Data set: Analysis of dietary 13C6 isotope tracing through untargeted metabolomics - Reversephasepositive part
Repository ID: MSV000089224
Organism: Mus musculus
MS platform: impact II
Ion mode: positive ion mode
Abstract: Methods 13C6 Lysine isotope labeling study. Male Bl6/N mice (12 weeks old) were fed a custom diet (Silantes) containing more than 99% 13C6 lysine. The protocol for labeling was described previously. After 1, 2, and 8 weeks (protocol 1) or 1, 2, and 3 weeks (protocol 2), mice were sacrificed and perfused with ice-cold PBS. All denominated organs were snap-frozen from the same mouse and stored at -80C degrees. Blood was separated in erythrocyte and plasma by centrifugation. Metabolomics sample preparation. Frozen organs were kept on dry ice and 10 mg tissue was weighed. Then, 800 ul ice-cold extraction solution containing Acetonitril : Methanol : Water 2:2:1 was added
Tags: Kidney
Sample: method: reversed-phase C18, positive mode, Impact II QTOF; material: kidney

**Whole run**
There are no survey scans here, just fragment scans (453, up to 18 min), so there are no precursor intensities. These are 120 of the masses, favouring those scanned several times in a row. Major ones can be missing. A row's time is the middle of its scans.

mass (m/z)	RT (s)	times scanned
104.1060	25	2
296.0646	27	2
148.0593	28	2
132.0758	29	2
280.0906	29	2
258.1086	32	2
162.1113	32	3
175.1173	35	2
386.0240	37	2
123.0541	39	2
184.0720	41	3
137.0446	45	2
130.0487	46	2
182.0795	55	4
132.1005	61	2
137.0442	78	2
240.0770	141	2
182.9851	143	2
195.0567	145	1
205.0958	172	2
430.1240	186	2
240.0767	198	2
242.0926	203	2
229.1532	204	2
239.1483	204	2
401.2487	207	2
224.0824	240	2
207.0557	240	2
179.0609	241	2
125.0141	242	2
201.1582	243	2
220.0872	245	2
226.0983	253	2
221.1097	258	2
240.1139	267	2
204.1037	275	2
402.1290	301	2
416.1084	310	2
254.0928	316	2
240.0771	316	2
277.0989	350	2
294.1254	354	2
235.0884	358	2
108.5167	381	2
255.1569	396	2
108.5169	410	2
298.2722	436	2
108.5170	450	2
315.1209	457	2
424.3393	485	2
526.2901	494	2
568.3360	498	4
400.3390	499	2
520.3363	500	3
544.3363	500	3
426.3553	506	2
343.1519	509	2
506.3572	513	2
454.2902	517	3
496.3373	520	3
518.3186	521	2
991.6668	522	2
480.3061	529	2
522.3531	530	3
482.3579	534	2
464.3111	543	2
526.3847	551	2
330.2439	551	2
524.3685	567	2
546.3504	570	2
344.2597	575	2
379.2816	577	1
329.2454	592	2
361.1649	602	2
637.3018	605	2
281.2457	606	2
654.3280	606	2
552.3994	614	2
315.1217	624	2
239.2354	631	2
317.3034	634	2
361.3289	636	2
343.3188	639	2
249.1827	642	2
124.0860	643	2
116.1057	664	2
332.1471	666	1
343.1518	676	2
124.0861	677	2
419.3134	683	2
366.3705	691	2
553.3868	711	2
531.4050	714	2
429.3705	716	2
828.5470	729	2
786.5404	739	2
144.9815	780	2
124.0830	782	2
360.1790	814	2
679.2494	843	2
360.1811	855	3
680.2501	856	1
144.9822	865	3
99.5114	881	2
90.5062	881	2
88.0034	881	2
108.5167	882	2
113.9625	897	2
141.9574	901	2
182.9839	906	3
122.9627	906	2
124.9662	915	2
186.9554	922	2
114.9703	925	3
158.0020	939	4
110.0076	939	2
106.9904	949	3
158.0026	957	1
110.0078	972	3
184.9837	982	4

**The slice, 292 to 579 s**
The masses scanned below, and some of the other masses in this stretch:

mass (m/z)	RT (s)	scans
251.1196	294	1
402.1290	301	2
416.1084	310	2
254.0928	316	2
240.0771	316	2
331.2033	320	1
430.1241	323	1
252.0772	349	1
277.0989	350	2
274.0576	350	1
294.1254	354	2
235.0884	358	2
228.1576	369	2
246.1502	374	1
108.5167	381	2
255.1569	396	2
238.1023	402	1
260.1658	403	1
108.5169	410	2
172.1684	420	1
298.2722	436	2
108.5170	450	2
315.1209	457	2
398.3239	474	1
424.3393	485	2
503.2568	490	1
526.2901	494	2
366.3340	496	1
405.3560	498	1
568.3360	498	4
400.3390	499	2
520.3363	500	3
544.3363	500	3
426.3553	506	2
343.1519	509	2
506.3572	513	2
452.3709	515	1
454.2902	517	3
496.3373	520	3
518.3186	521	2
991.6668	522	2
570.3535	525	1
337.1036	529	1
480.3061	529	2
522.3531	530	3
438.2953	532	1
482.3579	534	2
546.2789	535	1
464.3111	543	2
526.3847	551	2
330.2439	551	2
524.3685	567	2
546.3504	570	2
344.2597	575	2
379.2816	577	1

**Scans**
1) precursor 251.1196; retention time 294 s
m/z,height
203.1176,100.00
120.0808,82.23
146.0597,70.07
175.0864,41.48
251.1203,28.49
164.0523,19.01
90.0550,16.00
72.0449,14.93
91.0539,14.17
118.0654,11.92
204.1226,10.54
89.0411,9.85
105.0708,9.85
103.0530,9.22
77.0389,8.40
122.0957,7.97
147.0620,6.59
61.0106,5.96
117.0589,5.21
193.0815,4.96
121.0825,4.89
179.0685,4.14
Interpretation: The ion is C13H19N2OS+.
Fragment ions: 251.1203 C13H19N2OS+ (precursor); 203.1176 C12H15N2O+; 175.0864 C10H11N2O+; 164.0523 C9H10NS+; 146.0597 C9H8NO+; 122.0957 C8H12N+; 120.0808 C8H10N+; 118.0654 C8H8N+; 105.0708 C8H9+; 91.0539 C7H7+; 89.0411 C4H9S+; 77.0389 C6H5+; 72.0449 C3H6NO+; 61.0106 C2H5S+

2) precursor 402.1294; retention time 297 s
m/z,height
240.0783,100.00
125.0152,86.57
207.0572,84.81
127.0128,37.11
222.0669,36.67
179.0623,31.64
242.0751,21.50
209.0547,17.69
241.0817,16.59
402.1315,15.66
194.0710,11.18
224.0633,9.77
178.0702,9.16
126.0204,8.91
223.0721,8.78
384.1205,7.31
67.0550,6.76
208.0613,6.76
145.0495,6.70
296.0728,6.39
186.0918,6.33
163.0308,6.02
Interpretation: Losses from the precursor: C6H10O5 to 240.0783. By mass alone: 67.0550 C5H7+. No confident formula. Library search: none.

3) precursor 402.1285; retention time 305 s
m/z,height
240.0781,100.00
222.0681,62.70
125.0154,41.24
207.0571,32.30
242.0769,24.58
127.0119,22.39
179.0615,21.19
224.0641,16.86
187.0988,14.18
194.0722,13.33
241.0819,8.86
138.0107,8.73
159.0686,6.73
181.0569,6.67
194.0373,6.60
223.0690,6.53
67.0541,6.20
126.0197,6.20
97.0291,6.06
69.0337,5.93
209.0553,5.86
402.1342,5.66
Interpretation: Losses from the precursor: C6H10O5 to 240.0781, C6H12O6 to 222.0681. By mass alone: 97.0291 C5H5O2+, 69.0337 C4H5O+, 67.0541 C5H7+. No confident formula. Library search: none.

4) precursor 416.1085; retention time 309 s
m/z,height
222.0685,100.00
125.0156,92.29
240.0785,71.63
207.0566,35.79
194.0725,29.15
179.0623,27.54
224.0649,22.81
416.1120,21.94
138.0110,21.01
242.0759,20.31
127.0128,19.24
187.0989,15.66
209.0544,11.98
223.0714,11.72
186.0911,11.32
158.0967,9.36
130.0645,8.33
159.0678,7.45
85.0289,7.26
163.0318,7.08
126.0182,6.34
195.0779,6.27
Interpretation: Ion C18H23ClNO8+, likely [M+H]+ of C18H22ClNO8; structure open. Class: Organooxygen compounds.
Fragment ions: 416.1120 C18H23ClNO8+ (precursor); 240.0785 C12H15ClNO2+; 222.0685 C12H13ClNO+; 207.0566 C12H12ClO+; 194.0725 C11H13ClN+; 187.0989 C12H13NO+•; 186.0911 C12H12NO+; 179.0623 C11H12Cl+; 163.0318 C10H8Cl+; 158.0967 C11H12N+; 138.0110 C7H5ClN+; 130.0645 C9H8N+; 125.0156 C7H6Cl+; 85.0289 C4H5O2+
Chance of each structure for C18H22ClNO8 [M+H]+: 0.22 O=C(O)C1OC(ONC2(c3ccccc3Cl)CCCCC2=O)C(O)C(O)C1O (in silico); 0.78 not listed

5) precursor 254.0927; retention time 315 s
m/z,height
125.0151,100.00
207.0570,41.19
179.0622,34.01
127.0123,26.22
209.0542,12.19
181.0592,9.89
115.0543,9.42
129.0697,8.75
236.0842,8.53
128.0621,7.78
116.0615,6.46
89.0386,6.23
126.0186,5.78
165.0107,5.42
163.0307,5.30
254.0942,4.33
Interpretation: The ion is C13H17ClNO2+.
Fragment ions: 254.0942 C13H17ClNO2+ (precursor); 236.0842 C13H15ClNO+; 207.0570 C12H12ClO+; 179.0622 C11H12Cl+; 165.0107 C9H6ClO+; 163.0307 C10H8Cl+; 129.0697 C10H9+; 125.0151 C7H6Cl+; 115.0543 C9H7+; 89.0386 C7H5+

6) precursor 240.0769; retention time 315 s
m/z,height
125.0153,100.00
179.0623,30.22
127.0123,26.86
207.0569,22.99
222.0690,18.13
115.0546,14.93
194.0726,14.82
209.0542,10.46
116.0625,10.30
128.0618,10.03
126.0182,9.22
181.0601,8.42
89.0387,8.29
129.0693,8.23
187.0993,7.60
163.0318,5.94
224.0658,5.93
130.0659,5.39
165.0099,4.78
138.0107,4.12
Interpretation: The ion is C12H15ClNO2+. Class: Benzene and substituted derivatives.
Fragment ions: 222.0690 C12H13ClNO+; 194.0726 C11H13ClN+; 179.0623 C11H12Cl+; 165.0099 C9H6ClO+; 163.0318 C10H8Cl+; 138.0107 C7H5ClN+; 130.0659 C9H8N+; 129.0693 C10H9+; 128.0618 C10H8+•; 125.0153 C7H6Cl+; 116.0625 C9H8+•; 115.0546 C9H7+; 89.0387 C7H5+

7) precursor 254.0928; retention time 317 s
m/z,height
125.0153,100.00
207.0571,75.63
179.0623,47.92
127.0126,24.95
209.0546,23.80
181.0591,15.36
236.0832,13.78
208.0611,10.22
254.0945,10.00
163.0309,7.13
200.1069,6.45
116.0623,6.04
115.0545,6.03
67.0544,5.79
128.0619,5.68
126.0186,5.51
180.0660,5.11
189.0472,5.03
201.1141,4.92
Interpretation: [M+H]+ of C13H16ClNO2; best candidate, uncertain: 2-(2-chlorophenyl)-2-[hydroxy(methyl)amino]cyclohexan-1-one, CN(O)C1(c2ccccc2Cl)CCCCC1=O.
Fragment ions: 254.0945 C13H17ClNO2+ (precursor); 236.0832 C13H15ClNO+; 207.0571 C12H12ClO+; 200.1069 C13H14NO+; 189.0472 C12H10Cl+; 179.0623 C11H12Cl+; 163.0309 C10H8Cl+; 125.0153 C7H6Cl+; 115.0545 C9H7+; 67.0544 C5H7+
Chance of each structure for C13H16ClNO2 [M+H]+: 0.53 2-(2-chlorophenyl)-2-[hydroxy(methyl)amino]cyclohexan-1-one, CN(O)C1(c2ccccc2Cl)CCCCC1=O; 0.14 Cyclohexanone, 2-(2-chlorophenyl)-6-hydroxy-2-(methylamino), CNC1(c2ccccc2Cl)CCCC(O)C1=O; 0.33 not listed

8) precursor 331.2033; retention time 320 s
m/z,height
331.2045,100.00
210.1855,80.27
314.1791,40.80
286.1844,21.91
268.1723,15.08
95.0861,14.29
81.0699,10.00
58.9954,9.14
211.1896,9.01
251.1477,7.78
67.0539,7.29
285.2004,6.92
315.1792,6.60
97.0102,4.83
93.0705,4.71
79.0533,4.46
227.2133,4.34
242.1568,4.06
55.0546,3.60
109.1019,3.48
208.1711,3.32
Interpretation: The ion is C16H31N2O3S+.
Fragment ions: 331.2045 C16H31N2O3S+ (precursor); 314.1791 C16H28NO3S+; 286.1844 C15H28NO2S+; 285.2004 C15H29N2OS+; 268.1723 C15H26NOS+; 242.1568 C13H24NOS+; 210.1855 C13H24NO+; 109.1019 C8H13+; 97.0102 C5H5S+; 95.0861 C7H11+; 93.0705 C7H9+; 81.0699 C6H9+; 79.0533 C6H7+; 67.0539 C5H7+; 58.9954 C2H3S+; 55.0546 C4H7+

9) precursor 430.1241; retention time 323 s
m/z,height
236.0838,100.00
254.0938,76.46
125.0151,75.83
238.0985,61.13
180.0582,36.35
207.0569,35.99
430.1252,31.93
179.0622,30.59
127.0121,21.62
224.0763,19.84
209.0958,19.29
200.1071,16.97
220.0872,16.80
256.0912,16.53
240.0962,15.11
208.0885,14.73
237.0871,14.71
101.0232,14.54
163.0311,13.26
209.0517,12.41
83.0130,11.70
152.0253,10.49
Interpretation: Ion C19H25ClNO8+, likely [M+H]+ of C19H24ClNO8; structure open.
Fragment ions: 430.1252 C19H25ClNO8+ (precursor); 254.0938 C13H17ClNO2+; 238.0985 C13H17ClNO+; 236.0838 C13H15ClNO+; 224.0763 C7H14NO7+; 220.0872 C16H12O+•; 209.0958 C15H13O+; 208.0885 C12H15ClN+; 207.0569 C12H12ClO+; 200.1071 C13H14NO+; 180.0582 C10H11ClN+; 179.0622 C11H12Cl+; 163.0311 C10H8Cl+; 152.0253 C8H7ClN+; 125.0151 C7H6Cl+; 101.0232 C4H5O3+; 83.0130 C4H3O2+
Chance of each structure for C19H24ClNO8 [M+H]+: 0.15 CN(OC1OC(C(=O)O)C(O)C(O)C1O)C1(c2ccccc2Cl)CCCCC1=O (in silico); 0.85 not listed

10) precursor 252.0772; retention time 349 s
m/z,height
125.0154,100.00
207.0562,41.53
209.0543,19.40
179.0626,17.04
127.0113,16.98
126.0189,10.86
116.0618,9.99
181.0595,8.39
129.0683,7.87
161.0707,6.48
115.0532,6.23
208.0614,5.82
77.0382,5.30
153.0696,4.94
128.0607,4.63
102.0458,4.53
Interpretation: The ion is C13H15ClNO2+. Class: Benzene and substituted derivatives.
Fragment ions: 207.0562 C12H12ClO+; 179.0626 C11H12Cl+; 153.0696 C12H9+; 125.0154 C7H6Cl+; 115.0532 C9H7+; 77.0382 C6H5+

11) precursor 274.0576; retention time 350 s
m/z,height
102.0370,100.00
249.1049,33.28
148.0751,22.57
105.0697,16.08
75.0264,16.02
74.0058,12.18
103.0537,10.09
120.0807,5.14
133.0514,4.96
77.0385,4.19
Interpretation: The ion is C13H14ClNNaO2+. This ion alone may not settle the call. Much of the strong signal is not assigned to this ion.

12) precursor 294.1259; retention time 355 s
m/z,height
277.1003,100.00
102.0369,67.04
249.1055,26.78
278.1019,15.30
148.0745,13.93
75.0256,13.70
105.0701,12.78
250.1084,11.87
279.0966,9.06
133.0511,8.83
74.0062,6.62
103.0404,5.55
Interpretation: Ion formula probably C14H20N3O2S+.
Fragment ions: 277.1003 C14H17N2O2S+; 249.1055 C13H17N2OS+; 105.0701 C8H9+; 102.0369 C4H8NS+; 75.0256 C3H7S+; 74.0062 C2H4NS+

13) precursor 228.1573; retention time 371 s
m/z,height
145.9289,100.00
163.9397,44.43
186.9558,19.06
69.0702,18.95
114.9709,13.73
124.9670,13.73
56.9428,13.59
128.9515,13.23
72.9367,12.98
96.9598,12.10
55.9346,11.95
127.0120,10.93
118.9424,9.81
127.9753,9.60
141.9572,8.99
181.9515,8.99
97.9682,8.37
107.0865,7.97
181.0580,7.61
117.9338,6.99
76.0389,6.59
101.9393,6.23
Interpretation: By mass alone: 76.0389 C2H6NO2+. No confident formula. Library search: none.

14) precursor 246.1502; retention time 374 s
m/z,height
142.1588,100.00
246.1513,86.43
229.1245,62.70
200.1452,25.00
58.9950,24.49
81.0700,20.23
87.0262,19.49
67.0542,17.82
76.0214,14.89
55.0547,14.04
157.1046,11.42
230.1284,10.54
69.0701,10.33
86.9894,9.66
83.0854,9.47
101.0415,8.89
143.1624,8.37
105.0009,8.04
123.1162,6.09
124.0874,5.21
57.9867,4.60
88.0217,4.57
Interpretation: [M+H]+ of C12H23NO2S; best candidate, uncertain: 2-octyl-1,3-thiazolidine-4-carboxylic acid, CCCCCCCCC1NC(C(=O)O)CS1.
Fragment ions: 246.1513 C12H24NO2S+ (precursor); 229.1245 C12H21O2S+; 157.1046 C9H17S+; 142.1588 C9H20N+; 123.1162 C9H15+; 105.0009 C3H5O2S+; 101.0415 C5H9S+; 88.0217 C3H6NS+; 87.0262 C4H7S+; 86.9894 C3H3OS+; 83.0854 C6H11+; 81.0700 C6H9+; 76.0214 C2H6NS+; 69.0701 C5H9+; 67.0542 C5H7+; 58.9950 C2H3S+; 55.0547 C4H7+
Chance of each structure for C12H23NO2S [M+H]+: 0.70 2-octyl-1,3-thiazolidine-4-carboxylic acid, CCCCCCCCC1NC(C(=O)O)CS1; 0.30 not listed

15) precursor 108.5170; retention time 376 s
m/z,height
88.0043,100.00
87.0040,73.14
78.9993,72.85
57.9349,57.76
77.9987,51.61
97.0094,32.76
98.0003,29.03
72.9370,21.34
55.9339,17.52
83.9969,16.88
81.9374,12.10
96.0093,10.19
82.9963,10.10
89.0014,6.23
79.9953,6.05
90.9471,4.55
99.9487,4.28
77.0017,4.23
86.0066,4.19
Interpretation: Reads as inorganic or metal-containing ion. A better scan would help confirm this.

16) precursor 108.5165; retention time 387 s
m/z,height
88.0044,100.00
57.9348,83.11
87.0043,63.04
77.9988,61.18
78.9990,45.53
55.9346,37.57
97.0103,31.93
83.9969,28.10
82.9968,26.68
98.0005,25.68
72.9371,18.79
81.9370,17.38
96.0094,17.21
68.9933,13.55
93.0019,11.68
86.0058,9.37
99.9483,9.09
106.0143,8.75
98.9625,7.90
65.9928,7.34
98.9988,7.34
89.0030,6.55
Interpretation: Reads as inorganic or metal-containing ion. A better scan would help confirm this.

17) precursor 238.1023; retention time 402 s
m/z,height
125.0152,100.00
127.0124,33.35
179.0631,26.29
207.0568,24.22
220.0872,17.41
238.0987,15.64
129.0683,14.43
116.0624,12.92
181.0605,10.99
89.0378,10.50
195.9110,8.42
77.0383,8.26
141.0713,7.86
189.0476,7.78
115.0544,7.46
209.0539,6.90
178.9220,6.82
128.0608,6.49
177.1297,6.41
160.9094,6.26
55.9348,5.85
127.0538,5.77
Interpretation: By mass alone: 115.0544 C9H7+, 77.0383 C6H5+. No confident formula. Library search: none.

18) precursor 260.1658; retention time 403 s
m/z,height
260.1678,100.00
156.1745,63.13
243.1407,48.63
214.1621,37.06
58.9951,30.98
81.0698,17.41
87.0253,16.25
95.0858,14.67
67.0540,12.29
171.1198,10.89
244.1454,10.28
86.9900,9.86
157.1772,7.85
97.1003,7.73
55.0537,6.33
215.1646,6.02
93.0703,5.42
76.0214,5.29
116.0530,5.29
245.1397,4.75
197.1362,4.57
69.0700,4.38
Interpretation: [M+H]+ of C13H25NO2S; best candidate, uncertain: 2-nonyl-1,3-thiazolidine-4-carboxylic acid, CCCCCCCCCC1NC(C(=O)O)CS1.
Fragment ions: 260.1678 C13H26NO2S+ (precursor); 243.1407 C13H23O2S+; 214.1621 C12H24NS+; 197.1362 C12H21S+; 171.1198 C10H19S+; 156.1745 C10H22N+; 116.0530 C5H10NS+; 97.1003 C7H13+; 95.0858 C7H11+; 93.0703 C7H9+; 87.0253 C4H7S+; 86.9900 C3H3OS+; 81.0698 C6H9+; 76.0214 C2H6NS+; 69.0700 C5H9+; 67.0540 C5H7+; 58.9951 C2H3S+; 55.0537 C4H7+
Chance of each structure for C13H25NO2S [M+H]+: 0.56 2-nonyl-1,3-thiazolidine-4-carboxylic acid, CCCCCCCCCC1NC(C(=O)O)CS1; 0.44 not listed

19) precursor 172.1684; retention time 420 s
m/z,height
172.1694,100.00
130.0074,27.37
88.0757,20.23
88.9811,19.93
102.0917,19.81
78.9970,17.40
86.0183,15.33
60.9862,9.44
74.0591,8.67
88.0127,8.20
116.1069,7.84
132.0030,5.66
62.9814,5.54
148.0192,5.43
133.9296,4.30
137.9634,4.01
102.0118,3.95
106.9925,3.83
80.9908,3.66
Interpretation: Ion C10H22NO+, likely [M+H]+ of C10H21NO; structure open.

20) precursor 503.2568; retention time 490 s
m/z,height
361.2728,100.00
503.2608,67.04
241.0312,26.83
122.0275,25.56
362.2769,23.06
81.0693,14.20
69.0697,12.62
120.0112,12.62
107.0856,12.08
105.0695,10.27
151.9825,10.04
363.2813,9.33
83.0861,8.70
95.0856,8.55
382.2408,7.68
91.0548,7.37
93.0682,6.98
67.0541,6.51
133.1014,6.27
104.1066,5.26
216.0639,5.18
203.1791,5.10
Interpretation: By mass alone: 133.1014 C10H13+, 107.0856 C8H11+, 105.0695 C8H9+, 104.1066 C5H14NO+, 95.0856 C7H11+, 91.0548 C7H7+, 83.0861 C6H11+, 81.0693 C6H9+, 69.0697 C5H9+, 67.0541 C5H7+. Ranked ion formulas (unconfirmed): C24H43N2O5S2+ 0.18. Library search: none.

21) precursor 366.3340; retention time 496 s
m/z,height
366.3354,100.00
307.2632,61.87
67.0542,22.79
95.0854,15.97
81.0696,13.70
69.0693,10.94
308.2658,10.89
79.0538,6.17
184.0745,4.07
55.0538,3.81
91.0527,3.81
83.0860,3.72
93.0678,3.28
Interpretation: A weak lead: FA 18:2 ester of choline, C23H44NO2, [M]+.
Fragment ions: 366.3354 C23H44NO2+ (precursor); 307.2632 C20H35O2+; 95.0854 C7H11+; 83.0860 C6H11+; 81.0696 C6H9+; 79.0538 C6H7+; 69.0693 C5H9+; 67.0542 C5H7+; 55.0538 C4H7+

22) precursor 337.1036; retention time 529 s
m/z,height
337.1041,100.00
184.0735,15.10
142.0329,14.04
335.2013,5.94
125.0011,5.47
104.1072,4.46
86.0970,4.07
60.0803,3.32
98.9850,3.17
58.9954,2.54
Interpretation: By mass alone: 104.1072 C5H14NO+, 86.0970 C5H12N+, 60.0803 C3H10N+. Possible markers: 104.1072 (choline). No confident formula. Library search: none.

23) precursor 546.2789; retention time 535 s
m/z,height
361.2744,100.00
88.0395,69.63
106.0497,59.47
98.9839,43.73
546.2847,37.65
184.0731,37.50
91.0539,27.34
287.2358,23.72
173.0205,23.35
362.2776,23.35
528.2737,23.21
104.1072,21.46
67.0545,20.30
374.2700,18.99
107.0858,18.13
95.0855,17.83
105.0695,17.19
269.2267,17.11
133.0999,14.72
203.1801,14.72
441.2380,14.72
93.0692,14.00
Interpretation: A weak lead: LPS 20:4, C26H44NO9P, [M+H]+.
Fragment ions: 546.2847 C26H45NO9P+ (precursor); 528.2737 C26H43NO8P+; 441.2380 C23H38O6P+; 374.2700 C23H36NO3+; 361.2744 C23H37O3+; 287.2358 C20H31O+; 269.2267 C20H29+; 203.1801 C15H23+; 184.0731 C5H15NO4P+; 173.0205 C3H10O6P+; 107.0858 C8H11+; 106.0497 C3H8NO3+; 105.0695 C8H9+; 104.1072 C5H14NO+; 98.9839 H4O4P+; 95.0855 C7H11+; 93.0692 C7H9+; 91.0539 C7H7+; 88.0395 C3H6NO2+; 67.0545 C5H7+

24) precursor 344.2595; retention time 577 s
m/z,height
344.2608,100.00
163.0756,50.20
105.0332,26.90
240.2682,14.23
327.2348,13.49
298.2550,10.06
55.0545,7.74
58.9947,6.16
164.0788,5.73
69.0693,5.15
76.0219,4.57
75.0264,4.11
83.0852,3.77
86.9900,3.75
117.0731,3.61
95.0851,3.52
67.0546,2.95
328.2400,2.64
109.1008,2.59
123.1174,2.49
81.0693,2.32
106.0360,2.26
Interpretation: Ion C19H38NO2S+, likely [M+H]+ of C19H37NO2S; structure open.
Fragment ions: 344.2608 C19H38NO2S+ (precursor); 327.2348 C19H35O2S+; 298.2550 C18H36NS+; 240.2682 C16H34N+; 123.1174 C9H15+; 117.0731 C6H13S+; 109.1008 C8H13+; 105.0332 C7H5O+; 95.0851 C7H11+; 86.9900 C3H3OS+; 83.0852 C6H11+; 81.0693 C6H9+; 76.0219 C2H6NS+; 75.0264 C3H7S+; 69.0693 C5H9+; 67.0546 C5H7+; 58.9947 C2H3S+; 55.0545 C4H7+
Chance of each structure for C19H37NO2S [M+H]+: 0.21 CCCCCCCCCCCCCCCC1NC(C(=O)O)CS1 (in silico); 0.79 not listed

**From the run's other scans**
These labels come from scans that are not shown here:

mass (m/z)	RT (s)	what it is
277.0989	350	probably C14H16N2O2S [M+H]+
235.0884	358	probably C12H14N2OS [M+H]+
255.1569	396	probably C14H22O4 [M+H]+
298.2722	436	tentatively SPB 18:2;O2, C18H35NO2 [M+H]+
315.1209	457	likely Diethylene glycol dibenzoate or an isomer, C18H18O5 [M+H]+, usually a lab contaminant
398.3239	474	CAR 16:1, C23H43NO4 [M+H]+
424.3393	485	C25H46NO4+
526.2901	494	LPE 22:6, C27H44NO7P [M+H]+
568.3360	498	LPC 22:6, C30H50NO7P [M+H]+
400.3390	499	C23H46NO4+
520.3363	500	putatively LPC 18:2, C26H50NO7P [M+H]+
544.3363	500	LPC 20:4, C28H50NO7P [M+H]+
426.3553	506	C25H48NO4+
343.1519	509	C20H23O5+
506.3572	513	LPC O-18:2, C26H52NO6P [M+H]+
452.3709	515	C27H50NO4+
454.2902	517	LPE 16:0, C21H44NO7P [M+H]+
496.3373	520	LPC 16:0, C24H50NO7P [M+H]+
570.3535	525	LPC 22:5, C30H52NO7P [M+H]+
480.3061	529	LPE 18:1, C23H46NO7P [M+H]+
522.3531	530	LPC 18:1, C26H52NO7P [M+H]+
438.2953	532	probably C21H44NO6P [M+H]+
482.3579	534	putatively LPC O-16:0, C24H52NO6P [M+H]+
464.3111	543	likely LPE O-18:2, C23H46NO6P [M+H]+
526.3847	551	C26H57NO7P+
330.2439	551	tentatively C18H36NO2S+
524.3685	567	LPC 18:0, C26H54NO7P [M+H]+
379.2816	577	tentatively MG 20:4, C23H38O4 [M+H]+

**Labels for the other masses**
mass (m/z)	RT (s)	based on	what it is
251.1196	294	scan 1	C13H19N2OS+
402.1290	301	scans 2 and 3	unknown
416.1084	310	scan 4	probably C18H22ClNO8 [M+H]+
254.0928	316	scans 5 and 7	tentatively 2-(2-chlorophenyl)-2-[hydroxy(methyl)amino]cyclohexan-1-one, C13H16ClNO2 [M+H]+
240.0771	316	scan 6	C12H15ClNO2+
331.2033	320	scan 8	C16H31N2O3S+
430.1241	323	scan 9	probably C19H24ClNO8 [M+H]+
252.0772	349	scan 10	C13H15ClNO2+
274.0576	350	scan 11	probably C13H14ClNNaO2+ (the spectrum may be mixed)
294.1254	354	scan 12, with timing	probably [M+NH4]+ of the molecule that gives 277.0989 (C14H16N2O2S)
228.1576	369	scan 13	unknown
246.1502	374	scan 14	tentatively 2-octyl-1,3-thiazolidine-4-carboxylic acid, C12H23NO2S [M+H]+
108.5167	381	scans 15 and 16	probably an inorganic or metal-containing ion
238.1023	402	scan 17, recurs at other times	unknown (perhaps background, or a peak's tail)
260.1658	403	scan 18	tentatively 2-nonyl-1,3-thiazolidine-4-carboxylic acid, C13H25NO2S [M+H]+
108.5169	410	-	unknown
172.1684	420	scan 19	probably C10H21NO [M+H]+
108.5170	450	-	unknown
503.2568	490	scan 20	unknown
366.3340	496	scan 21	tentatively FA 18:2 ester of choline, C23H44NO2 [M]+
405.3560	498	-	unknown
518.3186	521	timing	probably [M+Na]+ of the molecule that gives 496.3373 (LPC 16:0)
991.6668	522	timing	probably [2M+H]+ of the molecule that gives 496.3373 (LPC 16:0)
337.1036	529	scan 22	unknown
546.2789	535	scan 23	tentatively LPS 20:4, C26H44NO9P [M+H]+
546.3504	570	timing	probably [M+Na]+ of the molecule that gives 524.3685 (LPC 18:0)
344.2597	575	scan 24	probably C19H37NO2S [M+H]+

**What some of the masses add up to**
- At 350 s, 2 masses probably come from one molecule, C14H16N2O2S: 277.0989 [M+H]+ and 294.1254 [M+NH4]+.
- At 520 s, 3 masses probably come from one molecule, LPC 16:0 (C24H50NO7P): 496.3373 [M+H]+, 518.3186 [M+Na]+ and 991.6668 [2M+H]+.
- At 567 s, 2 masses probably come from one molecule, LPC 18:0 (C26H54NO7P): 524.3685 [M+H]+ and 546.3504 [M+Na]+.